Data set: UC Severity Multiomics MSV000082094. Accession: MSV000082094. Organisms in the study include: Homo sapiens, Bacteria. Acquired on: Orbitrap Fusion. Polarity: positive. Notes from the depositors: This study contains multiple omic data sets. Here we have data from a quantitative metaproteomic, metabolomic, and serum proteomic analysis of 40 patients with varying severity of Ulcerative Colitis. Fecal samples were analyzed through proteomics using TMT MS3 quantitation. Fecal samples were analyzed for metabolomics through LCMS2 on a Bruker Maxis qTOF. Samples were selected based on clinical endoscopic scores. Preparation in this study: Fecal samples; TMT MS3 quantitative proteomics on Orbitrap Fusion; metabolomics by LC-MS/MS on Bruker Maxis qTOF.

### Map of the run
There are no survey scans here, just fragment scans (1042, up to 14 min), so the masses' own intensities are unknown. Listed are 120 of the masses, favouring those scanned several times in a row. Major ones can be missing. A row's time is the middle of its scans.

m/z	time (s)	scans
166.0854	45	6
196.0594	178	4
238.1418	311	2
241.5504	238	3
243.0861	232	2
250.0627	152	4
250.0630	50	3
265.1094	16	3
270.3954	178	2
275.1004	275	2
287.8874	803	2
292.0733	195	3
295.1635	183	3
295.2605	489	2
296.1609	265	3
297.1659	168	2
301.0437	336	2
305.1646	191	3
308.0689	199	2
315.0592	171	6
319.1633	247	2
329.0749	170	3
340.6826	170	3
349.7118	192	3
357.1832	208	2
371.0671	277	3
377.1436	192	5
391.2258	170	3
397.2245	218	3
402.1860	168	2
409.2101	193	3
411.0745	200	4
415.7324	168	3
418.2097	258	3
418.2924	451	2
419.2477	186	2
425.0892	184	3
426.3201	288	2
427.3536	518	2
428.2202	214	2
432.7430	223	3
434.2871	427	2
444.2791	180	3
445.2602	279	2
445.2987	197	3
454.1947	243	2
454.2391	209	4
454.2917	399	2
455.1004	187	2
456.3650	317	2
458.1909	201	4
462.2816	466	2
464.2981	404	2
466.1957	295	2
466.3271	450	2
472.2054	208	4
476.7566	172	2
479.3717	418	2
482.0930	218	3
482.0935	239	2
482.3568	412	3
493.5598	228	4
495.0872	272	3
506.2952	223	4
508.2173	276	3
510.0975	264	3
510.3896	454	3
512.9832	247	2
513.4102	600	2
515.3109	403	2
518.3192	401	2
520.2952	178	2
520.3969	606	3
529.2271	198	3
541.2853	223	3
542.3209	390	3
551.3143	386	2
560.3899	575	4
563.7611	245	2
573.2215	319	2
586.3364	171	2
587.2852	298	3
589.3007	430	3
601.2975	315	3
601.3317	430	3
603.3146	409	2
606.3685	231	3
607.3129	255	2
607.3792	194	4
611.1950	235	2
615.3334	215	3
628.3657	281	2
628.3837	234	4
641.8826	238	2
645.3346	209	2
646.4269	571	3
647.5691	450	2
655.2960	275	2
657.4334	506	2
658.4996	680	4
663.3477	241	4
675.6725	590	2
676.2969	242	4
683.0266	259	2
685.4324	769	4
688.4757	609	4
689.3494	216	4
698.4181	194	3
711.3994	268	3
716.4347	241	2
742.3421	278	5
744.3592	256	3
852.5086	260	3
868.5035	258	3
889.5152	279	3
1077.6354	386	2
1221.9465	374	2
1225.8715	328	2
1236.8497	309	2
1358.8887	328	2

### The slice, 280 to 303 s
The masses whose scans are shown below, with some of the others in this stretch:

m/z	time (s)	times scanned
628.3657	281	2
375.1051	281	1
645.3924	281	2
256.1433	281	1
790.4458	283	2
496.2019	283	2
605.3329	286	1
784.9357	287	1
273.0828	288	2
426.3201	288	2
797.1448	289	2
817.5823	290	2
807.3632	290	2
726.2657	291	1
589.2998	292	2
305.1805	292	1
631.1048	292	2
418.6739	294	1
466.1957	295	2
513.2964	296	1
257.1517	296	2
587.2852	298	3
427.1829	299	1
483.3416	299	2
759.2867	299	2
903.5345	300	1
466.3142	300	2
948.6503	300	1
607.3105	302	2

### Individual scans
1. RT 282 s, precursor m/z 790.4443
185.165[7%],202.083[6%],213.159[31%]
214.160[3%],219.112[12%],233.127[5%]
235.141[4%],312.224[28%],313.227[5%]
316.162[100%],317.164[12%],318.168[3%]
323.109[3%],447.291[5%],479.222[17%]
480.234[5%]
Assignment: Ion C42H60N7O8+, likely [M+H]+ of C42H59N7O8; structure open. Class: Polypeptides.
Peak assignments:
- m/z 185.165 C10H21N2O+
- m/z 213.159 C11H21N2O2+
- m/z 219.112 C12H15N2O2+
- m/z 233.127 C13H17N2O2+
- m/z 312.224 C11H30N5O5+
- m/z 316.162 C12H22N5O5+

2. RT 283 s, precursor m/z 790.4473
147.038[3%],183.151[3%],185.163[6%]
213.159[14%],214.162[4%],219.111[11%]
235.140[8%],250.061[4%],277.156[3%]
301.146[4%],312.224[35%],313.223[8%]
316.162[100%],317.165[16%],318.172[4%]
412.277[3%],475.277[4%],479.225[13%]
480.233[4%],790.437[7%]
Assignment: Ion C42H60N7O8+, likely [M+H]+ of C42H59N7O8; structure open. Class: Polypeptides.
Peak assignments:
- m/z 213.159 C11H21N2O2+
- m/z 219.111 C12H15N2O2+
- m/z 235.140 C8H19N4O4+
- m/z 312.224 C11H30N5O5+
- m/z 313.223 C15H29N4O3+
- m/z 316.162 C12H22N5O5+

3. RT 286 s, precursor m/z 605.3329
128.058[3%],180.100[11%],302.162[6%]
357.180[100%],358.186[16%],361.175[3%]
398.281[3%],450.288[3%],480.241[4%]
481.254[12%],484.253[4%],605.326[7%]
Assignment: Ion C34H45N4O6+, likely [M+H]+ of C34H44N4O6; structure open.
Candidates for C34H44N4O6 [M+H]+, with the chance of each:
- C=CC1=C(C)C(Cc2[nH]c(CC3N=C(CC4NC(=O)C(C)C4=CC)C(C)=C3CCC(=O)O)c(CCC(=O)OC)c2C)NC1=O (14%)
- something else (86%)
Peak assignments:
- m/z 357.180 C20H25N2O4+
- m/z 481.254 C29H37O6+ (C5H8N4 lost)
- m/z 605.326 C34H45N4O6+ (precursor)

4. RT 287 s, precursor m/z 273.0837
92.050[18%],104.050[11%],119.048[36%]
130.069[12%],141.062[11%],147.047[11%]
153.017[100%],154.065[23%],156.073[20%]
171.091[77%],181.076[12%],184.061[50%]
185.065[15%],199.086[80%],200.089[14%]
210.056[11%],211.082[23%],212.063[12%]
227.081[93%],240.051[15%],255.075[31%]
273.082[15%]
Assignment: Precursor loses H2O to 255.075, C2H2O3 to 199.086. Ranked ion formulas (unconfirmed): C14H13N2O4+, score 0.60. Top candidate: [M+H]+ of C14H12N2O4. Assuming C14H13N2O4+: fragment formulas: 255.075 C14H11N2O3+, 227.081 C13H11N2O2+, 199.086 C12H11N2O+, 184.061 C8H10NO4+, 181.076 C12H9N2+, 171.091 C11H11N2+, 154.065 C11H8N+, 153.017 C7H5O4+, 119.048 C8H7O+, 104.050 C7H6N+, 92.050 C6H6N+. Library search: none.

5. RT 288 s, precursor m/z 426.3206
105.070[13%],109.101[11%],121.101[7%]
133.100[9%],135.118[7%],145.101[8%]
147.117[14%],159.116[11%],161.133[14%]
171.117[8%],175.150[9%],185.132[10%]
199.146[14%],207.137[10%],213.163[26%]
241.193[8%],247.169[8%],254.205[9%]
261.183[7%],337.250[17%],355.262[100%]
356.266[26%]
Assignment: Formula C24H40O5, ion [M+NH4]+. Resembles cholic acid (C12CC(O)C3(C)C(C(C)CCC(=O)O)CCC3C1C(O)CC1CC(O)CCC12C) but not peak for peak; possibly an isomer.
Peak assignments:
- m/z 105.070 C8H9+
- m/z 109.101 C8H13+
- m/z 121.101 C9H13+
- m/z 133.100 C10H13+
- m/z 145.101 C11H13+
- m/z 147.117 C11H15+
- m/z 159.116 C12H15+
- m/z 161.133 C12H17+
- m/z 171.117 C13H15+
- m/z 185.132 C14H17+
- m/z 199.146 C15H19+
- m/z 213.163 C16H21+
- m/z 337.250 C24H33O+
- m/z 355.262 C24H35O2+

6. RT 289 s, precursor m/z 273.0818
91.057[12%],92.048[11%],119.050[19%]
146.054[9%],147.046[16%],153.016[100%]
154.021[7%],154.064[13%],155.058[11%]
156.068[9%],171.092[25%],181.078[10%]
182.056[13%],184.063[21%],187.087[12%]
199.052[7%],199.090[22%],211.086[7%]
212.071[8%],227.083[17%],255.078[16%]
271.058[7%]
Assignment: Formula: undetermined. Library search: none.

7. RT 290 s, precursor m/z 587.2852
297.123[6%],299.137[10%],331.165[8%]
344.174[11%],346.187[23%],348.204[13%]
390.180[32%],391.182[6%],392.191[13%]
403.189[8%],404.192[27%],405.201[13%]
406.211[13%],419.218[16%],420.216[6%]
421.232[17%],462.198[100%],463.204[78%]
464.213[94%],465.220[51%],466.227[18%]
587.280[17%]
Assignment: Ion C33H39N4O6+, likely [M+H]+ of C33H38N4O6; structure open.
Peak assignments:
- m/z 297.123 C17H17N2O3+
- m/z 299.137 C17H19N2O3+
- m/z 331.165 C18H23N2O4+
- m/z 344.174 C22H22N3O+
- m/z 346.187 C19H26N2O4+•
- m/z 390.180 C23H24N3O3+ (C10H15NO3 lost)
- m/z 392.191 C20H28N2O6+•
- m/z 403.189 C26H27O4+ (C7H12N4O2 lost)
- m/z 404.192 C21H28N2O6+•
- m/z 405.201 C21H29N2O6+ (C12H10N2 lost)
- m/z 406.211 C24H28N3O3+ (C9H11NO3 lost)
- m/z 420.216 C26H30NO4+ (C7H9N3O2 lost)
- m/z 421.232 C22H33N2O6+ (C11H6N2 lost)
- m/z 462.198 C26H28N3O5+ (C7H11NO lost)
- m/z 463.204 C30H27N2O3+
- m/z 464.213 C26H30N3O5+ (C7H9NO lost)
- m/z 466.227 C30H30N2O3+•
- m/z 587.280 C33H39N4O6+ (precursor)

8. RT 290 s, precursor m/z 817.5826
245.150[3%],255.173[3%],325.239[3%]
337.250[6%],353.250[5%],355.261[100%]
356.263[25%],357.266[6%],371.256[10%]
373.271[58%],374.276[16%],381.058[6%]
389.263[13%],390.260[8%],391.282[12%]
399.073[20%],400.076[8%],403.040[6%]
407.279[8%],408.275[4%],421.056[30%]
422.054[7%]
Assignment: Comes out with scan 5, and together they fit one molecule, C24H40O5, as [M+NH4]+ there and [2M+H]+ here. The ion is then C48H81O10+.
Peak assignments:
- m/z 337.250 C24H33O+
- m/z 353.250 C17H37O7+
- m/z 355.261 C24H35O2+
- m/z 371.256 C24H35O3+
- m/z 373.271 C24H37O3+
- m/z 391.282 C24H39O4+
- m/z 407.279 C24H39O5+

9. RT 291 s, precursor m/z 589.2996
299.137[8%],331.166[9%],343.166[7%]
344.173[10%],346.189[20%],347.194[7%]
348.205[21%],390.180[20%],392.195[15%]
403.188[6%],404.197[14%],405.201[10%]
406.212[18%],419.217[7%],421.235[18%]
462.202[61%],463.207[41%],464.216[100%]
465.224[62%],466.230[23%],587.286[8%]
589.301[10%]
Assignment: Ion C33H41N4O6+, likely [M+H]+ of C33H40N4O6; structure open. Class: Tetrapyrroles and derivatives.
Candidates for C33H40N4O6 [M+H]+, with the chance of each:
- CC=C1C(=CC2=NC(=Cc3[nH]c(CC4NC(=O)C(CC)=C4C)c(C)c3CCC(=O)O)C(CCC(=O)O)=C2C)NC(=O)C1C (in silico) (13%)
- something else (87%)
Peak assignments:
- m/z 299.137 C17H19N2O3+
- m/z 344.173 C22H22N3O+
- m/z 346.189 C22H24N3O+
- m/z 348.205 C22H26N3O+
- m/z 390.180 C23H24N3O3+ (C10H17NO3 lost)
- m/z 392.195 C23H26N3O3+ (C10H15NO3 lost)
- m/z 404.197 C24H26N3O3+ (C9H15NO3 lost)
- m/z 405.201 C21H29N2O6+ (C12H12N2 lost)
- m/z 406.212 C24H28N3O3+ (C9H13NO3 lost)
- m/z 419.217 C22H31N2O6+ (C11H10N2 lost)
- m/z 463.207 C28H31O6+ (C5H10N4 lost)
- m/z 464.216 C26H30N3O5+ (C7H11NO lost)
- m/z 465.224 C28H33O6+ (C5H8N4 lost)
- m/z 589.301 C33H41N4O6+ (precursor)

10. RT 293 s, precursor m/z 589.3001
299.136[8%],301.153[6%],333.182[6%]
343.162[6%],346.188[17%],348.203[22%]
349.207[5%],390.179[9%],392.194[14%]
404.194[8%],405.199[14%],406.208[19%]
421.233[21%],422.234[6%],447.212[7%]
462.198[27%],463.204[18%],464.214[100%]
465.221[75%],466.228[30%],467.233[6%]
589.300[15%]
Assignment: Ion C33H41N4O6+, likely [M+H]+ of C33H40N4O6; structure open.
Candidates for C33H40N4O6 [M+H]+, with the chance of each:
- CC=C1C(=CC2=NC(=Cc3[nH]c(CC4NC(=O)C(CC)=C4C)c(C)c3CCC(=O)O)C(CCC(=O)O)=C2C)NC(=O)C1C (in silico) (13%)
- something else (87%)
Peak assignments:
- m/z 301.153 C17H21N2O3+
- m/z 390.179 C23H24N3O3+ (C10H17NO3 lost)
- m/z 404.194 C24H26N3O3+ (C9H15NO3 lost)
- m/z 405.199 C21H29N2O6+ (C12H12N2 lost)
- m/z 406.208 C21H30N2O6+•
- m/z 447.212 C28H31O5+ (C5H10N4O lost)
- m/z 462.198 C26H28N3O5+ (C7H13NO lost)
- m/z 463.204 C30H27N2O3+
- m/z 464.214 C26H30N3O5+ (C7H11NO lost)
- m/z 589.300 C33H41N4O6+ (precursor)

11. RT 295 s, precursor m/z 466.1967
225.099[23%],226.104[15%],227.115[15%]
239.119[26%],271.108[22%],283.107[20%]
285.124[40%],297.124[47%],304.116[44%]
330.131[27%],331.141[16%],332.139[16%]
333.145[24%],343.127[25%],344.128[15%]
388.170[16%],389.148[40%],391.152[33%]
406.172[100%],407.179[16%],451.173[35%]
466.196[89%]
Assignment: Ion C25H28N3O6+, likely [M+H]+ of C25H27N3O6; structure open.
Candidates for C25H27N3O6 [M+H]+, with the chance of each:
- Uroerythrin, C=CC1=C(C)C(=O)N=C1C=c1[nH]c(=Cc2[nH]c(O)c(C)c2CCC(=O)O)c(CCC(=O)O)c1C (29%)
- C=CC1=C(C)C(=Cc2[nH]c(C=C3NC(=O)C(C)=C3CCC(=O)O)c(CCC(=O)O)c2C)NC1=O (25%)
- something else (46%)
Peak assignments:
- m/z 225.099 C11H15NO4+•
- m/z 226.104 C6H16N3O6+
- m/z 227.115 C11H17NO4+•
- m/z 239.119 C15H15N2O+
- m/z 271.108 C15H15N2O3+ (C10H13NO3 lost)
- m/z 283.107 C16H15N2O3+ (C9H13NO3 lost)
- m/z 285.124 C16H17N2O3+ (C9H11NO3 lost)
- m/z 297.124 C17H17N2O3+ (C8H11NO3 lost)
- m/z 304.116 C16H18NO5+ (C9H10N2O lost)
- m/z 330.131 C18H20NO5+ (C7H8N2O lost)
- m/z 331.141 C21H19N2O2+ (C4H9NO4 lost)
- m/z 332.139 C20H18N3O2+ (C5H10O4 lost)
- m/z 343.127 C18H19N2O5+ (C7H9NO lost)
- m/z 344.128 C22H18NO3+ (C3H10N2O3 lost)
- m/z 389.148 C23H21N2O4+ (C2H7NO2 lost)
- m/z 391.152 C24H23O5+ (CH5N3O lost)
- m/z 406.172 C23H24N3O4+ (C2H4O2 lost)
- m/z 451.173 C24H25N3O6+•
- m/z 466.196 C25H28N3O6+ (precursor)

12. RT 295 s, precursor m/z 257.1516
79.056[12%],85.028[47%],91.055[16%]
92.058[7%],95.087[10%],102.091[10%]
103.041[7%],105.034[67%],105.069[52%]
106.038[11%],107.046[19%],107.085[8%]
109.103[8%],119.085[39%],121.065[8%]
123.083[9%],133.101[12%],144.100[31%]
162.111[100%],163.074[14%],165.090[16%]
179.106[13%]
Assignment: Precursor loses C6H6 to 179.106. Small ions: 133.101 C10H13+, 121.065 C8H9O+, 91.055 C7H7+, 85.028 C4H5O2+. Formula: undetermined. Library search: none.

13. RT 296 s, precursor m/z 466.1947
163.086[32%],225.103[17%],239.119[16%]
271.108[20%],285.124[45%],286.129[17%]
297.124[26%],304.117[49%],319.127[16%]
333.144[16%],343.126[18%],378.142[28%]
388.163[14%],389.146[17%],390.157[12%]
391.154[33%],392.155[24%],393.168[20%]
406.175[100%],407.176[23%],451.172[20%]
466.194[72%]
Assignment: Ion C25H28N3O6+, likely [M+H]+ of C25H27N3O6; structure open. Class: Tetrapyrroles and derivatives.
Peak assignments:
- m/z 163.086 C9H11N2O+
- m/z 225.103 C14H13N2O+
- m/z 239.119 C15H15N2O+
- m/z 271.108 C15H15N2O3+ (C10H13NO3 lost)
- m/z 297.124 C17H17N2O3+ (C8H11NO3 lost)
- m/z 304.117 C16H18NO5+ (C9H10N2O lost)
- m/z 319.127 C16H19N2O5+ (C9H9NO lost)
- m/z 333.144 C17H21N2O5+ (C8H7NO lost)
- m/z 343.126 C18H19N2O5+ (C7H9NO lost)
- m/z 378.142 C21H20N3O4+ (C4H8O2 lost)
- m/z 388.163 C23H22N3O3+ (C2H6O3 lost)
- m/z 389.146 C23H21N2O4+ (C2H7NO2 lost)
- m/z 390.157 C23H22N2O4+•
- m/z 391.154 C24H23O5+ (CH5N3O lost)
- m/z 393.168 C24H25O5+ (CH3N3O lost)
- m/z 406.175 C23H24N3O4+ (C2H4O2 lost)
- m/z 451.172 C24H25N3O6+•
- m/z 466.194 C25H28N3O6+ (precursor)

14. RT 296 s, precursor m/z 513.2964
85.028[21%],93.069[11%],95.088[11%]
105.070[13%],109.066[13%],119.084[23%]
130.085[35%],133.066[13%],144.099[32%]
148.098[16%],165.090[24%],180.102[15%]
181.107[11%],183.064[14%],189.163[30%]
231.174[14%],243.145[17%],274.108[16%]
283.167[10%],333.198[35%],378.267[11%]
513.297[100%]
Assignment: Small ions: 109.066 C7H9O+, 105.070 C8H9+, 93.069 C7H9+, 85.028 C4H5O2+. Formula: undetermined. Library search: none.

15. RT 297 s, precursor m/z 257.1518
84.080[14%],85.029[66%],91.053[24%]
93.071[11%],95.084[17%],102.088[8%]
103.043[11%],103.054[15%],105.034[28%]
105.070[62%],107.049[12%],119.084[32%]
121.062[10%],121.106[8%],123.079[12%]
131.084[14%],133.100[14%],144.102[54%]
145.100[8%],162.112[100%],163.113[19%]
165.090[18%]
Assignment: Small ions: 133.100 C10H13+, 105.070 C8H9+, 103.054 C8H7+, 93.071 C7H9+, 85.029 C4H5O2+, 84.080 C5H10N+. Formula: undetermined. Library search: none.

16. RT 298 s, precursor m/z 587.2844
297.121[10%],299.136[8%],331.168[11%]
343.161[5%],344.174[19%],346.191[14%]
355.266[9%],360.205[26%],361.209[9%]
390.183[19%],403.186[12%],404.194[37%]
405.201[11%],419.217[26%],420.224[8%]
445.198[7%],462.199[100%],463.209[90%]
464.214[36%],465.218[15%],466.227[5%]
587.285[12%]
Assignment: Ion C33H39N4O6+, likely [M+H]+ of C33H38N4O6; structure open.
Candidates for C33H38N4O6 [M+H]+, with the chance of each:
- C=CC1=C(C)C(=O)NC1=CC1=NC(=Cc2[nH]c(CC3NC(=O)C(CC)=C3C)c(C)c2CCC(=O)O)C(CCC(=O)O)=C1C (in silico) (12%)
- something else (88%)
Peak assignments:
- m/z 331.168 C23H23O2+
- m/z 343.161 C14H23N4O6+
- m/z 344.174 C22H22N3O+
- m/z 346.191 C22H24N3O+
- m/z 360.205 C23H26N3O+
- m/z 405.201 C21H29N2O6+ (C12H10N2 lost)
- m/z 419.217 C22H31N2O6+ (C11H8N2 lost)
- m/z 445.198 C28H29O5+ (C5H10N4O lost)
- m/z 462.199 C26H28N3O5+ (C7H11NO lost)
- m/z 463.209 C28H31O6+ (C5H8N4 lost)
- m/z 587.285 C33H39N4O6+ (precursor)

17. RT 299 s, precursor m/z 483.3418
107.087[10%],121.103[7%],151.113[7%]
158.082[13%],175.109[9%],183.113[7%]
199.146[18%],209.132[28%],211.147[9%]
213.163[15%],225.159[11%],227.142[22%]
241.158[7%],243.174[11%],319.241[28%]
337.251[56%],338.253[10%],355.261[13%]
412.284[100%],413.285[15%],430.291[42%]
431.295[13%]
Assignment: C26H43NO6, [M+NH4]+: glycocholic acid or an isomer (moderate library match). CC(CCC(=O)NCC(=O)O)C1CCC2C3C(O)CC4CC(O)CCC4(C)C3CC(O)C12C.
Peak assignments:
- m/z 158.082 C7H12NO3+
- m/z 209.132 C16H17+
- m/z 211.147 C16H19+
- m/z 213.163 C16H21+
- m/z 225.159 C12H21N2O2+
- m/z 227.142 C16H19O+
- m/z 241.158 C17H21O+
- m/z 243.174 C17H23O+
- m/z 319.241 C24H31+
- m/z 337.251 C24H33O+
- m/z 412.284 C26H38NO3+
- m/z 430.291 C26H40NO4+ (2 H2O + NH3 lost)

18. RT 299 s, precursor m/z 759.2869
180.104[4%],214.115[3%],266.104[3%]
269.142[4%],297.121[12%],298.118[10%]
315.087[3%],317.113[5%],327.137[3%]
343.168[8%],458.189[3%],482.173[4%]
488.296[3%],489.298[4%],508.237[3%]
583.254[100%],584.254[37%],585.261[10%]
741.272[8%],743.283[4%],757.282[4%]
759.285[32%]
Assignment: Ion C39H43N4O12+, likely [M+H]+ of C39H42N4O12; structure open.
Peak assignments:
- m/z 297.121 C17H17N2O3+
- m/z 298.118 C16H16N3O3+
- m/z 317.113 C16H17N2O5+
- m/z 583.254 C33H35N4O6+ (C6H8O6 lost)
- m/z 584.254 C37H34N3O4+
- m/z 741.272 C39H41N4O11+ (H2O lost)

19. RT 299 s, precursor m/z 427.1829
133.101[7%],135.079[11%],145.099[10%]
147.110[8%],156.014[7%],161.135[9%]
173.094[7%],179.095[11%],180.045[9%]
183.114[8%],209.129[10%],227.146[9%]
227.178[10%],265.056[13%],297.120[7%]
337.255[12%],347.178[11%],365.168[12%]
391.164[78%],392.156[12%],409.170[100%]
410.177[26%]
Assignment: The ion is C23H27N2O6+. A better scan would help confirm this.

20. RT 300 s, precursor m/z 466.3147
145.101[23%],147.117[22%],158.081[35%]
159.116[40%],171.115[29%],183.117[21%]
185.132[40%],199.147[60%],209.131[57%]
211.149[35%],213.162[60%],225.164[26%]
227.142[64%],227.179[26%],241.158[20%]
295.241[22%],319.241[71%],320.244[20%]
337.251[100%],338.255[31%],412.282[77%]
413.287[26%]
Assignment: Elutes with scan 17, and the two masses fit one molecule, C26H43NO6, as [M+NH4]+ there and [M+H]+ here. Level 2: glycocholic acid | C26H43NO6 | [M+H]+ | C12CC(O)C3(C)C(C(C)CCC(=O)NCC(=O)O)CCC3C1C(O)CC1CC(O)CCC12C.
Peak assignments:
- m/z 145.101 C11H13+
- m/z 147.117 C11H15+
- m/z 158.081 C7H12NO3+ (piece *C(C)CCC(=O)NCC(=O)O)
- m/z 159.116 C12H15+
- m/z 171.115 C13H15+
- m/z 183.117 C14H15+
- m/z 185.132 C14H17+
- m/z 199.147 C15H19+
- m/z 209.131 C16H17+
- m/z 211.149 C16H19+
- m/z 213.162 C16H21+
- m/z 225.164 C17H21+
- m/z 227.142 C16H19O+
- m/z 227.179 C17H23+
- m/z 319.241 C24H31+
- m/z 337.251 C24H33O+
- m/z 412.282 C26H38NO3+ (3 H2O lost)

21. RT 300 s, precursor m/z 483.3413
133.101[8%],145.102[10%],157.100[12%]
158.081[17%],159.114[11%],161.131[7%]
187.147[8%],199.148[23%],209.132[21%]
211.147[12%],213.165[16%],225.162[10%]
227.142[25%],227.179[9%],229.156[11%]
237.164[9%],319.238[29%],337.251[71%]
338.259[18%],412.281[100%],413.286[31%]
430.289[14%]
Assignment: Appears at about the same time as scan 20, and the two masses fit one molecule, C26H43NO6, as [M+H]+ there and [M+NH4]+ here. Formula C26H43NO6, ion [M+NH4]+. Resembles glycocholic acid (CC(CCC(=O)NCC(=O)O)C1CCC2C3C(O)CC4CC(O)CCC4(C)C3CC(O)C12C) but not peak for peak; possibly an isomer.
Peak assignments:
- m/z 133.101 C10H13+
- m/z 145.102 C11H13+
- m/z 157.100 C12H13+
- m/z 158.081 C7H12NO3+
- m/z 161.131 C12H17+
- m/z 199.148 C15H19+
- m/z 209.132 C16H17+
- m/z 211.147 C16H19+
- m/z 225.162 C17H21+
- m/z 227.142 C16H19O+
- m/z 227.179 C17H23+
- m/z 229.156 C16H21O+
- m/z 237.164 C18H21+
- m/z 319.238 C19H31N2O2+ (C7H16O4 lost)
- m/z 337.251 C24H33O+
- m/z 338.259 C24H34O+•
- m/z 412.281 C26H38NO3+

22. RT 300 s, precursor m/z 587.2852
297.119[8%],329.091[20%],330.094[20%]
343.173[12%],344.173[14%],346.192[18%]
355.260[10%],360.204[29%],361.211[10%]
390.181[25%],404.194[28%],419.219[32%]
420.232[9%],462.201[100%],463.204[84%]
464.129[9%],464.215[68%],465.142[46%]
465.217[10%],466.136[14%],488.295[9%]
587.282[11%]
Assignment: Tentative composition C33H39N4O6+.
Candidates for C33H38N4O6 [M+H]+, with the chance of each:
- C=CC1=C(C)C(=O)NC1=CC1=NC(=Cc2[nH]c(CC3NC(=O)C(CC)=C3C)c(C)c2CCC(=O)O)C(CCC(=O)O)=C1C (in silico) (10%)
- something else (90%)
Peak assignments:
- m/z 297.119 C12H17N4O5+
- m/z 329.091 C20H13N2O3+
- m/z 343.173 C15H25N3O6+•
- m/z 344.173 C22H22N3O+
- m/z 346.192 C22H24N3O+
- m/z 360.204 C23H26N3O+
- m/z 361.211 C20H29N2O4+
- m/z 390.181 C23H24N3O3+ (C10H15NO3 lost)
- m/z 404.194 C24H26N3O3+ (C9H13NO3 lost)
- m/z 420.232 C30H30NO+ (C3H9N3O5 lost)
- m/z 462.201 C26H28N3O5+ (C7H11NO lost)
- m/z 463.204 C30H27N2O3+
- m/z 464.215 C26H30N3O5+ (C7H9NO lost)
- m/z 587.282 C33H39N4O6+ (precursor)

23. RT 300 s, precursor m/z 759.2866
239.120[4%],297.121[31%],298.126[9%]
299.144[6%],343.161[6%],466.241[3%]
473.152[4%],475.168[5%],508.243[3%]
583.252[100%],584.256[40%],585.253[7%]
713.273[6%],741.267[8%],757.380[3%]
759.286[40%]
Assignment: Ion C39H43N4O12+, likely [M+H]+ of C39H42N4O12; structure open.
Peak assignments:
- m/z 297.121 C17H17N2O3+
- m/z 759.286 C39H43N4O12+ (precursor)

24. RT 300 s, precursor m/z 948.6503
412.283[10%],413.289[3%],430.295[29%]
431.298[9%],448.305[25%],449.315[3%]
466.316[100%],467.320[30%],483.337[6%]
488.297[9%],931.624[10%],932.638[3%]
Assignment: Appears at about the same time as scan 20, and the two masses fit one molecule, C26H43NO6, as [M+H]+ there and [2M+NH4]+ here. [2M+NH4]+ of C26H43NO6, probably glycocholic acid, CC(CCC(=O)NCC(=O)O)C1CCC2C3C(O)CC4CC(O)CCC4(C)C3CC(O)C12C. Class: Steroids and steroid derivatives. This ion alone may not settle the call.
Peak assignments:
- m/z 430.295 C26H40NO4+
- m/z 448.305 C26H42NO5+
- m/z 466.316 C26H44NO6+
- m/z 483.337 C33H43N2O+
- m/z 931.624 C52H87N2O12+ (NH3 lost)

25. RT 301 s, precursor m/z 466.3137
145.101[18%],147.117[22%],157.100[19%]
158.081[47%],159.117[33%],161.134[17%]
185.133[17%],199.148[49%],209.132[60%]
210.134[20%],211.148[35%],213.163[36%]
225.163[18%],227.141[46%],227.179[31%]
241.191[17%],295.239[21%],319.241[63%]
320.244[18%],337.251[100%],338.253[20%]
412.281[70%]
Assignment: Elutes with scan 17, and the two masses fit one molecule, C26H43NO6, as [M+NH4]+ there and [M+H]+ here. Putatively glycocholic acid (C26H43NO6, [M+H]+): C12C(O)CC3CC(O)CCC3(C)C1CC(O)C1(C)C(C(C)CCC(=O)NCC(=O)O)CCC21.
Peak assignments:
- m/z 145.101 C11H13+
- m/z 147.117 C11H15+
- m/z 157.100 C12H13+
- m/z 158.081 C7H12NO3+ (piece *C(C)CCC(=O)NCC(=O)O)
- m/z 159.117 C12H15+
- m/z 185.133 C14H17+
- m/z 199.148 C15H19+
- m/z 209.132 C16H17+
- m/z 211.148 C16H19+
- m/z 213.163 C16H21+
- m/z 225.163 C17H21+
- m/z 227.141 C16H19O+
- m/z 227.179 C17H23+
- m/z 319.241 C24H31+
- m/z 337.251 C24H33O+

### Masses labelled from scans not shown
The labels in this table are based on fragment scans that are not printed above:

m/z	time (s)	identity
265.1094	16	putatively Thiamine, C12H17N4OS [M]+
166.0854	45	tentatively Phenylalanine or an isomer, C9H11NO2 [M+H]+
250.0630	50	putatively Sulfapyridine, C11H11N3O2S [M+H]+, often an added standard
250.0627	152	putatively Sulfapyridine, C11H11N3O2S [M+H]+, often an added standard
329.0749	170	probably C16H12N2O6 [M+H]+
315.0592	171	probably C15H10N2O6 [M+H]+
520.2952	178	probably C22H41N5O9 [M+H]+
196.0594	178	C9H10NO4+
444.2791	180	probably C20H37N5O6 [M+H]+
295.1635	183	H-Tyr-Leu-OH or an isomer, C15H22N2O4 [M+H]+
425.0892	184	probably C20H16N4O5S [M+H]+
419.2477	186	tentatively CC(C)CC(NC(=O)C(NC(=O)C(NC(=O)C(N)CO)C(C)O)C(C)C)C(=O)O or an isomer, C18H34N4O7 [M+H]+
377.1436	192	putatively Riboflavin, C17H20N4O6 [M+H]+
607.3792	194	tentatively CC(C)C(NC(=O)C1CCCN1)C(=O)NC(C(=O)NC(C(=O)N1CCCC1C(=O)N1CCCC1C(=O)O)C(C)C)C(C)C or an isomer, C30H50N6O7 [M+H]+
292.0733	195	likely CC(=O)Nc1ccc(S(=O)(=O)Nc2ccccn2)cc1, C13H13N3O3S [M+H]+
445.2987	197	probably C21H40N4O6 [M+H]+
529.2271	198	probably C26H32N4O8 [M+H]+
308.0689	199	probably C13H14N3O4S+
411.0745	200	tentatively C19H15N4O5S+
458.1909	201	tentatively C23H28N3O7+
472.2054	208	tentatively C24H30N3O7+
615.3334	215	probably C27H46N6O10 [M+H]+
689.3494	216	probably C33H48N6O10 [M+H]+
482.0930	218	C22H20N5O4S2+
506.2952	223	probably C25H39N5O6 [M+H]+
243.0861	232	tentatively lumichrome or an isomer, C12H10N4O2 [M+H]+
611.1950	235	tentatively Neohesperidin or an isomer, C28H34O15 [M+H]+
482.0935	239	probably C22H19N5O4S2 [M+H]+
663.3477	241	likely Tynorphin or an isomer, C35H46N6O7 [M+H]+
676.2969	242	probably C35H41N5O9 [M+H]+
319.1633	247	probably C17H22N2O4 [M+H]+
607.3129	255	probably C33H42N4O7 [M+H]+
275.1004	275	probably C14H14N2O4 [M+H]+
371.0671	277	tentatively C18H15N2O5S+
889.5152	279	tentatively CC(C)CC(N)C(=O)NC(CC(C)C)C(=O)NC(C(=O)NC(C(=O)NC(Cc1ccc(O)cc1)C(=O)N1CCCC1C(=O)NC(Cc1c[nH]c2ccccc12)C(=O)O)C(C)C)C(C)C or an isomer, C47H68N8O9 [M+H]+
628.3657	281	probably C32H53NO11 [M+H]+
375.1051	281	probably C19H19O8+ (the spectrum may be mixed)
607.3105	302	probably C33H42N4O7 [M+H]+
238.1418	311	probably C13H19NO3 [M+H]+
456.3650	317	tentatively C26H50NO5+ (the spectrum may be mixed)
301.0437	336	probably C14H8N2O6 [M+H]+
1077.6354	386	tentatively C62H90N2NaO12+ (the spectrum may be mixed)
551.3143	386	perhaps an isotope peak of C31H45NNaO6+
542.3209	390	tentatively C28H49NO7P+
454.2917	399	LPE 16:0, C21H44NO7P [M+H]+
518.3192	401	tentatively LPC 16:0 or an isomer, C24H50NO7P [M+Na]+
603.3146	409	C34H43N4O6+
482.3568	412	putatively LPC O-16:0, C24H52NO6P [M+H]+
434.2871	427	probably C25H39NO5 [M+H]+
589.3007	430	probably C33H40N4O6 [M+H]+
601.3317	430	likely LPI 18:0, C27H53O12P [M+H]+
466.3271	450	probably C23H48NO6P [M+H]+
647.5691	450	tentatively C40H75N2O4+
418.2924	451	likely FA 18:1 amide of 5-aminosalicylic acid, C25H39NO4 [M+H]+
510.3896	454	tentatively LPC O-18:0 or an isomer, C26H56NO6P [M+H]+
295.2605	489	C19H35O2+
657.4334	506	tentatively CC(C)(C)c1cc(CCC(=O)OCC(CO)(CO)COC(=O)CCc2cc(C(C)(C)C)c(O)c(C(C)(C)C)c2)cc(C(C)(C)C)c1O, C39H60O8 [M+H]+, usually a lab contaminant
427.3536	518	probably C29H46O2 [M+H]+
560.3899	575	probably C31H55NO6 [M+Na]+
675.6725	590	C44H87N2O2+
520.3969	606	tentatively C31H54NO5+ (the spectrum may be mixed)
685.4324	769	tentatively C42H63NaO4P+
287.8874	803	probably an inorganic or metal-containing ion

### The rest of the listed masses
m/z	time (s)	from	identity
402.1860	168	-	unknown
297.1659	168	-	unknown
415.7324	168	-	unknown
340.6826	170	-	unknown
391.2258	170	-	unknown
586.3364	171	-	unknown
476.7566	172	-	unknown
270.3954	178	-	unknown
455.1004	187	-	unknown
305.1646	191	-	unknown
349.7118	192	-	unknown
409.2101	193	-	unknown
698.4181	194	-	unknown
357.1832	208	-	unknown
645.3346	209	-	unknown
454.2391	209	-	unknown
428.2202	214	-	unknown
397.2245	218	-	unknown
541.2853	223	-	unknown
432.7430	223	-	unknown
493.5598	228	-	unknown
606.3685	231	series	likely an ethoxylated polymer, one of a series 44.026 Da apart in neutral mass
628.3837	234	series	likely an ethoxylated polymer, one of a series 44.026 Da apart in neutral mass
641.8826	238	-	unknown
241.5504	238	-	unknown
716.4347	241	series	likely an ethoxylated polymer, one of a series 44.026 Da apart in neutral mass
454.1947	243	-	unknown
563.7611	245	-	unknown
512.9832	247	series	likely an ethoxylated polymer, one of a series 44.026 Da apart in neutral mass
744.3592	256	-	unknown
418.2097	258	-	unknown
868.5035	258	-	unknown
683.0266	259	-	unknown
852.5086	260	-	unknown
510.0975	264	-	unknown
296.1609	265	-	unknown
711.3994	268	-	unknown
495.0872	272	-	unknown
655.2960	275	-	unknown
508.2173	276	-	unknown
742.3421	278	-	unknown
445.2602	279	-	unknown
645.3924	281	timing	probably [M+NH4]+ of the molecule that gives 628.3657 (C32H53NO11)
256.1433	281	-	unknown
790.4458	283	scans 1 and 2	probably C42H59N7O8 [M+H]+
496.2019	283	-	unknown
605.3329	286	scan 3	probably C34H44N4O6 [M+H]+
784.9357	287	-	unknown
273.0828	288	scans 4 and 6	unknown
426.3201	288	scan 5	tentatively cholic acid or an isomer, C24H40O5 [M+NH4]+
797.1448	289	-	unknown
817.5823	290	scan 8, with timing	probably [2M+H]+ of the molecule that gives 426.3201 (tentatively cholic acid or an isomer)
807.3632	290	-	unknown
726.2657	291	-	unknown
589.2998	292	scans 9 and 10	probably C33H40N4O6 [M+H]+
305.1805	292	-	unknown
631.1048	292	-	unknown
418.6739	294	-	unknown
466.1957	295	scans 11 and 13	probably C25H27N3O6 [M+H]+
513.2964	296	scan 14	unknown
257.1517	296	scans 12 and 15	unknown
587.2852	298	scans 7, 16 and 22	probably C33H38N4O6 [M+H]+
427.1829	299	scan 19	probably C23H27N2O6+
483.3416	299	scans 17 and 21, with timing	probably [M+NH4]+ of the molecule that gives 466.3142 (putatively glycocholic acid)
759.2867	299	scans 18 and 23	probably C39H42N4O12 [M+H]+
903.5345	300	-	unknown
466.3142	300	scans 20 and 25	putatively glycocholic acid, C26H43NO6 [M+H]+
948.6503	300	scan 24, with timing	probably [2M+NH4]+ of the molecule that gives 466.3142 (putatively glycocholic acid)
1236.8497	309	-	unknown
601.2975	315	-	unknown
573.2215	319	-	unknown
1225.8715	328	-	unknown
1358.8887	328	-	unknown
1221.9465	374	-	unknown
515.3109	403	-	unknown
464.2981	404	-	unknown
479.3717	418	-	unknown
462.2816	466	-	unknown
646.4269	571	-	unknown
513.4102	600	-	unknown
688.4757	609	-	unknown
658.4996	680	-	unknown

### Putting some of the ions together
- At 281 s, 2 masses probably come from one molecule, C32H53NO11: 628.3657 [M+H]+ and 645.3924 [M+NH4]+.
- At 288 s, 2 masses probably come from one molecule, tentatively cholic acid or an isomer (C24H40O5): 426.3201 [M+NH4]+ and 817.5823 [2M+H]+.
- At 300 s, 3 masses probably come from one molecule, putatively glycocholic acid (C26H43NO6): 466.3142 [M+H]+, 483.3416 [M+NH4]+ and 948.6503 [2M+NH4]+.